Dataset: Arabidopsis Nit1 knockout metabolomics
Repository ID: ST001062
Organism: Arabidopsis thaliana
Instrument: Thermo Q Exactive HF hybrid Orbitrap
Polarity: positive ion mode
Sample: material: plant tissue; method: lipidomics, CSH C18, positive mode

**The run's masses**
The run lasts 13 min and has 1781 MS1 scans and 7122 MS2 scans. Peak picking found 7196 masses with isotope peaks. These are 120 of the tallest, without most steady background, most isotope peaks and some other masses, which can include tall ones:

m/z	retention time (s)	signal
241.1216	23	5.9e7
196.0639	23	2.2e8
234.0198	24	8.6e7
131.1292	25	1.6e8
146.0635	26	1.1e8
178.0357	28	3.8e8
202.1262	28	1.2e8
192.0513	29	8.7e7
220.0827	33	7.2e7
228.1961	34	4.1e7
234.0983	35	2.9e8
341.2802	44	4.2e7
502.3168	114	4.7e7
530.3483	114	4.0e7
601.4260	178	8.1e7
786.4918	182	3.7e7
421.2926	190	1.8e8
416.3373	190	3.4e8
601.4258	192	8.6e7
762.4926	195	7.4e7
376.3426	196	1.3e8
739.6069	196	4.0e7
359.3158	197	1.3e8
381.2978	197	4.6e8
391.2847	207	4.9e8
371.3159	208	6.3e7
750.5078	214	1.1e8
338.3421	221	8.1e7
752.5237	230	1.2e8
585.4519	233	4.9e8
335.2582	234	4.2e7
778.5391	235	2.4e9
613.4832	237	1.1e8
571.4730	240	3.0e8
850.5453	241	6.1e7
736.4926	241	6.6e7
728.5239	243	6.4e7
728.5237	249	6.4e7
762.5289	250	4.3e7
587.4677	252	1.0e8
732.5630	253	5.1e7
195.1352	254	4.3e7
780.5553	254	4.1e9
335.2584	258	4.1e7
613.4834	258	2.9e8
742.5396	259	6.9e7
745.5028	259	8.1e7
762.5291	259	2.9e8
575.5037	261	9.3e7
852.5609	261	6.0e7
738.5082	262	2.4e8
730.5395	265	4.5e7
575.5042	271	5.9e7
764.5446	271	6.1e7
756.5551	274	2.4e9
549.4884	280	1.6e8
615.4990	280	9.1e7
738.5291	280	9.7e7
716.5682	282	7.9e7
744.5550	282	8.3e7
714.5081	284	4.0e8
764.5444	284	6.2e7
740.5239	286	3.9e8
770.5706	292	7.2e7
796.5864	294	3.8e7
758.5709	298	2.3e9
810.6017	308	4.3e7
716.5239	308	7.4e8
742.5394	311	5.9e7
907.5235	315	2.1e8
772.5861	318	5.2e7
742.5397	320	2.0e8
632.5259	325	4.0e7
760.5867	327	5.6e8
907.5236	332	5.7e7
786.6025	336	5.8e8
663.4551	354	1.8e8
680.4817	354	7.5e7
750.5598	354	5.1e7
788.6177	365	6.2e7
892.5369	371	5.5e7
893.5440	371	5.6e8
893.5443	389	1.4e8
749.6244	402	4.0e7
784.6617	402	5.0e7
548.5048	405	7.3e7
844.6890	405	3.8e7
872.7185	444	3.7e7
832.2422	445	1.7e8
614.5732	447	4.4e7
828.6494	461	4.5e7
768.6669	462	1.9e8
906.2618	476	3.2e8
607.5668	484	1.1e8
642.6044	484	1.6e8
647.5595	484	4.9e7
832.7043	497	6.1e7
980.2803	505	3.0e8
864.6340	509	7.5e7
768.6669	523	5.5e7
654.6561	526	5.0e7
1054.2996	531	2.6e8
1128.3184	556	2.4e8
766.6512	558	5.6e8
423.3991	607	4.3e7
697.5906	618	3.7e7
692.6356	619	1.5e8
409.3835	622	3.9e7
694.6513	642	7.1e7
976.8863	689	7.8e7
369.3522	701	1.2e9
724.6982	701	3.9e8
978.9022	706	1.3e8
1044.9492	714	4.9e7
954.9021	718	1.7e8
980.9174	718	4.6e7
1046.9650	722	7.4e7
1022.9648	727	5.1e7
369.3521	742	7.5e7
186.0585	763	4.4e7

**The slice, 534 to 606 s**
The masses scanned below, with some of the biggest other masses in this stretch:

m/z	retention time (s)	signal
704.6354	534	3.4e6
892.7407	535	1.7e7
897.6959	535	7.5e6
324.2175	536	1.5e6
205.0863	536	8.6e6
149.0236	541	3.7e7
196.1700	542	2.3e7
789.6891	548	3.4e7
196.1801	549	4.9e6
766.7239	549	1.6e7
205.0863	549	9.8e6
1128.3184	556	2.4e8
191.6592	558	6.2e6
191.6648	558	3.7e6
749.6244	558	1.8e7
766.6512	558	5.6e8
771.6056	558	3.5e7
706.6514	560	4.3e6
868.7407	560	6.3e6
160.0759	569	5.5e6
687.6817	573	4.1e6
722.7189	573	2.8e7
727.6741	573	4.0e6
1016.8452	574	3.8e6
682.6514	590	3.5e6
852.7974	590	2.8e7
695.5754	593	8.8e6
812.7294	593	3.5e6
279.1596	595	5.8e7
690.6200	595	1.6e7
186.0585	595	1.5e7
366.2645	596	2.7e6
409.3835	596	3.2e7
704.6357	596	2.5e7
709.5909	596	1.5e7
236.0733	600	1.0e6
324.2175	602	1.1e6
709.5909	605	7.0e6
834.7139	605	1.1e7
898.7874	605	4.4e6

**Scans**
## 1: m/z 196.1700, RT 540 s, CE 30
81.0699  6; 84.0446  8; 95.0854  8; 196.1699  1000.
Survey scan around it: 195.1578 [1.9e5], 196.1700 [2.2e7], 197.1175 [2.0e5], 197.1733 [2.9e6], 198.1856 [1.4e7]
Ion formula C12H22NO+; adduct and structure open. (p = 1.00).
Peak assignments:
  81.0699: C6H9+ loss of C6H13NO
  84.0446: C4H6NO+ loss of C8H16
  95.0854: C7H11+ loss of C5H11NO
  196.1699: precursor

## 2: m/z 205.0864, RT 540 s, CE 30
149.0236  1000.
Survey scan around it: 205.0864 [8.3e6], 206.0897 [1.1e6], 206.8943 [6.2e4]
Ion formula C12H13O3+; adduct and structure open. May be an in-source fragment. (p = 0.95).
Peak assignments:
  149.0236: C8H5O3+ loss of C4H8

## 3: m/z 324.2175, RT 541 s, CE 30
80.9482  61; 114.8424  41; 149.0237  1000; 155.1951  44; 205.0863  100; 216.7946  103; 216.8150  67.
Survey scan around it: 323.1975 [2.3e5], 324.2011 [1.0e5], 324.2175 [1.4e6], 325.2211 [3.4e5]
Likely formula C18H26O4 ([M+NH4]+, ion C18H30NO4+). (p = 0.98).
Candidates for C18H26O4 [M+NH4]+, with the chance of each:
  16% Dipentyl phthalate, CCCCCOC(=O)c1ccccc1C(=O)OCCCCC
  6% 1-O-butyl 2-O-hexyl benzene-1,2-dicarboxylate, CCCCCCOC(=O)c1ccccc1C(=O)OCCCC
  3% 1-O-hexyl 2-O-(2-methylpropyl) benzene-1,2-dicarboxylate, CCCCCCOC(=O)c1ccccc1C(=O)OCC(C)C
  75% other
Peak assignments:
  149.0237: C8H5O3+

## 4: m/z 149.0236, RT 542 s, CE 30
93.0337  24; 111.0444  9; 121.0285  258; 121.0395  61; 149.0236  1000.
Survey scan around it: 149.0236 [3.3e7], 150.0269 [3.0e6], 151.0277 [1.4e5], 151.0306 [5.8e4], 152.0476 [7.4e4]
Ion formula C8H5O3+; adduct and structure open. (p = 1.00).
Peak assignments:
  93.0337: C6H5O+ loss of C2O2
  121.0285: C7H5O2+ loss of CO
  149.0236: precursor

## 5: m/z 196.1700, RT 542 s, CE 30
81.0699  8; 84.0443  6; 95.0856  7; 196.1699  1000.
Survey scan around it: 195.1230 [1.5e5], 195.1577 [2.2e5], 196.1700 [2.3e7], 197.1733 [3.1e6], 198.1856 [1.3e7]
Ion formula C12H22NO+; adduct and structure open. (p = 1.00).
Peak assignments:
  81.0699: C6H9+ loss of C6H13NO
  84.0443: C4H6NO+ loss of C8H16
  95.0856: C7H11+ loss of C5H11NO
  196.1699: precursor

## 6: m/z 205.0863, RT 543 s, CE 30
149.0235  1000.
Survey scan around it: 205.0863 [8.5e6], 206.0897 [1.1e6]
Ion formula C12H13O3+; adduct and structure open. May be an in-source fragment. (p = 0.96).
Peak assignments:
  149.0235: C8H5O3+ loss of C4H8

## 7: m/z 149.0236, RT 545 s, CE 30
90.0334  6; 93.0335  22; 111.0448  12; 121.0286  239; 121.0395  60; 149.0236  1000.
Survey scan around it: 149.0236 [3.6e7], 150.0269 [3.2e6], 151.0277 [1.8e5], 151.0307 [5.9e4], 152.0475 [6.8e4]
Ion formula C8H5O3+; adduct and structure open. (p = 1.00).
Peak assignments:
  93.0335: C6H5O+ loss of C2O2
  121.0286: C7H5O2+ loss of CO
  149.0236: precursor

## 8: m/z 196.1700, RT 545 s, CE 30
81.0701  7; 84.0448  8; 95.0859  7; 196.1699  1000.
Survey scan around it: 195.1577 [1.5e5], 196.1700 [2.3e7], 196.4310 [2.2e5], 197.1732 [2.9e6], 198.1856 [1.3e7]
Ion formula C12H22NO+; adduct and structure open. (p = 1.00).
Peak assignments:
  81.0701: C6H9+ loss of C6H13NO
  84.0448: C4H6NO+ loss of C8H16
  95.0859: C7H11+ loss of C5H11NO
  196.1699: precursor

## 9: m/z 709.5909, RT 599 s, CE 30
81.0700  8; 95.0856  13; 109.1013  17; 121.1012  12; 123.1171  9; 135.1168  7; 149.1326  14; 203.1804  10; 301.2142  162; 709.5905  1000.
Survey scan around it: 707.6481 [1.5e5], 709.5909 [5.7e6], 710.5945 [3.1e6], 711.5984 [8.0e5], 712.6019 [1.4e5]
Likely formula C48H78O2 ([M+Na]+, ion C48H78NaO2+). Another ion of the same compound would help confirm this. (p = 0.85).
Peak assignments:
  81.0700: C6H9+
  95.0856: C7H11+
  109.1013: C8H13+
  123.1171: C9H15+
  135.1168: C10H15+
  149.1326: C11H17+
  203.1804: C15H23+
  301.2142: C18H30NaO2+
  709.5905: precursor

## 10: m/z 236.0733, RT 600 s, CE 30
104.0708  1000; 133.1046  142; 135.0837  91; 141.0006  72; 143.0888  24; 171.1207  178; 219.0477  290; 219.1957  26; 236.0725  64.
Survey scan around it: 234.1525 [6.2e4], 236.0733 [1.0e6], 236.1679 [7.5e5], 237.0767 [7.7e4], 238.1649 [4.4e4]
Neutral losses: NH3 to 219.0477. By mass alone: 104.0708 C4H10NO2+. Formula: undetermined. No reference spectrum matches.

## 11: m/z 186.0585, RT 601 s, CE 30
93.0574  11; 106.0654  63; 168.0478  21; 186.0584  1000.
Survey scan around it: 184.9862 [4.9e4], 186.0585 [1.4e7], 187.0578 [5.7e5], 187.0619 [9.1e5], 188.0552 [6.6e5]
Best ion formula, uncertain: C8H12NO2S+. This spectrum alone may not be enough to confirm it. (p = 0.82).
Peak assignments:
  93.0574: C6H7N+•
  106.0654: C7H8N+ loss of CH4O2S
  168.0478: C8H10NOS+ loss of H2O
  186.0584: precursor

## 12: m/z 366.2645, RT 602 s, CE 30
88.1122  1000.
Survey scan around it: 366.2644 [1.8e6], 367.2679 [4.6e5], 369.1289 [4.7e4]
Best ion formula, uncertain: C21H36NO4+. (p = 0.74).
Peak assignments:
  88.1122: C5H14N+

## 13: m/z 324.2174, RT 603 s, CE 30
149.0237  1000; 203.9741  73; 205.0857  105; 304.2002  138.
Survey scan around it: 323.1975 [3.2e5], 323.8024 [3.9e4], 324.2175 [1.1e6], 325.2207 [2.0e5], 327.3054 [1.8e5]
Likely Dipentyl phthalate, CCCCCOC(=O)c1ccccc1C(=O)OCCCCC or a close isomer (C18H26O4, [M+NH4]+). (p = 0.83).
Peak assignments:
  149.0237: C8H5O3+

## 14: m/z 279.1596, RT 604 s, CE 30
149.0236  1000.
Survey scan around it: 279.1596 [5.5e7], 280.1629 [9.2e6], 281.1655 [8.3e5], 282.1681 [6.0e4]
Tentatively Dibutyl phthalate, CCCCOC(=O)c1ccccc1C(=O)OCCCC or a related isomer (C16H22O4, [M+H]+). (p = 0.61).
Candidates for C16H22O4 [M+H]+, with the chance of each:
  45% Dibutyl phthalate, CCCCOC(=O)c1ccccc1C(=O)OCCCC
  4% Diisobutyl phthalate, CC(C)COC(=O)c1ccccc1C(=O)OCC(C)C
  4% Octyl hydrogen phthalate, CCCCCCCCOC(=O)c1ccccc1C(=O)O
  47% other
Peak assignments:
  149.0236: C8H5O3+ loss of C8H18O

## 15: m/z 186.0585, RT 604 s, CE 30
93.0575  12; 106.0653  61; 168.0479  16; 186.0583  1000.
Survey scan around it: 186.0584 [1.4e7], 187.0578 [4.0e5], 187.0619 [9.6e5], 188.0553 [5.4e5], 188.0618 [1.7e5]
Best ion formula, uncertain: C8H12NO2S+. This spectrum alone may not be enough to confirm it. (p = 0.82).
Peak assignments:
  93.0575: C6H7N+•
  106.0653: C7H8N+ loss of CH4O2S
  168.0479: C8H10NOS+ loss of H2O
  186.0583: precursor

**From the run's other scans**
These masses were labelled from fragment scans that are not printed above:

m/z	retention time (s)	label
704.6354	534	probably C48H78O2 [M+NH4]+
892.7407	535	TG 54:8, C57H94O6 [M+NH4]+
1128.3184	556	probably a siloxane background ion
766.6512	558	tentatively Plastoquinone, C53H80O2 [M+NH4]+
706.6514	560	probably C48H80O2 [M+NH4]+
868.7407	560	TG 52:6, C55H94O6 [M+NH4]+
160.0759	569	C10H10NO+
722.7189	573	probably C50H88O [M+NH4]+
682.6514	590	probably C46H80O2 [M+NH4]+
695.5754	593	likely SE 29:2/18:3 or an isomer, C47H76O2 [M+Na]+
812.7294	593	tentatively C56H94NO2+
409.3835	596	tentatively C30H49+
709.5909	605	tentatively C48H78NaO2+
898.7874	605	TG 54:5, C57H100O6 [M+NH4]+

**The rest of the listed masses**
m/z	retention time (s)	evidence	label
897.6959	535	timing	probably [M+Na]+ of the molecule that gives 892.7407 (TG 54:8)
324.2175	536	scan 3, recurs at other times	probably C18H26O4 [M+NH4]+ (perhaps background, or a peak's tail)
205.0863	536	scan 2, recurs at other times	C12H13O3+ (perhaps background, or a peak's tail)
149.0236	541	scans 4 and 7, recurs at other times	C8H5O3+ (perhaps background, or a peak's tail)
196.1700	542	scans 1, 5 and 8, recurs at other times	C12H22NO+ (perhaps background, or a peak's tail)
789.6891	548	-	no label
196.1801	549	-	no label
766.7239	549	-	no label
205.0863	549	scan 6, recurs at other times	C12H13O3+ (perhaps background, or a peak's tail)
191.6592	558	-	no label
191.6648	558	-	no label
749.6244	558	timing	probably [M+H]+ of the molecule that gives 766.6512 (tentatively Plastoquinone)
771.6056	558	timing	probably [M+Na]+ of the molecule that gives 766.6512 (tentatively Plastoquinone)
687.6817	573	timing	probably [M+H-H2O]+ of the molecule that gives 722.7189 (C50H88O)
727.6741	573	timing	probably [M+Na]+ of the molecule that gives 722.7189 (C50H88O)
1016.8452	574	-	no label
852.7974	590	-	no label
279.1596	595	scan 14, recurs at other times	tentatively Dibutyl phthalate or an isomer, C16H22O4 [M+H]+, usually a lab contaminant (perhaps background, or a peak's tail)
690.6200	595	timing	probably [M+NH4]+ of the molecule that gives 695.5754 (likely SE 29:2/18:3 or an isomer)
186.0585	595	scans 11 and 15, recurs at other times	tentatively C8H12NO2S+ (perhaps background, or a peak's tail)
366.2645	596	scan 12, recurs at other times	tentatively C21H36NO4+ (perhaps background, or a peak's tail)
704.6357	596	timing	probably [M+NH4]+ of the molecule that gives 709.5909 (C48H78O2)
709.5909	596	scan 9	probably C48H78O2 [M+Na]+
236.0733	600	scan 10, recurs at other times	no label (perhaps background, or a peak's tail)
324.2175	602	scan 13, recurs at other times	likely Dipentyl phthalate or an isomer, C18H26O4 [M+NH4]+, usually a lab contaminant (perhaps background, or a peak's tail)
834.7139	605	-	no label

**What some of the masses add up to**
- At 535 s, 2 masses probably come from one molecule, TG 54:8 (C57H94O6): 892.7407 [M+NH4]+ and 897.6959 [M+Na]+.
- At 558 s, 3 masses probably come from one molecule, tentatively Plastoquinone (C53H80O2): 766.6512 [M+NH4]+, 749.6244 [M+H]+ and 771.6056 [M+Na]+.
- At 573 s, 3 masses probably come from one molecule, C50H88O: 722.7189 [M+NH4]+, 727.6741 [M+Na]+ and 687.6817 [M+H-H2O]+.
- At 593 s, 2 masses probably come from one molecule, likely SE 29:2/18:3 or an isomer (C47H76O2): 695.5754 [M+Na]+ and 690.6200 [M+NH4]+.
- At 596 s, 2 masses probably come from one molecule, C48H78O2: 709.5909 [M+Na]+ and 704.6357 [M+NH4]+.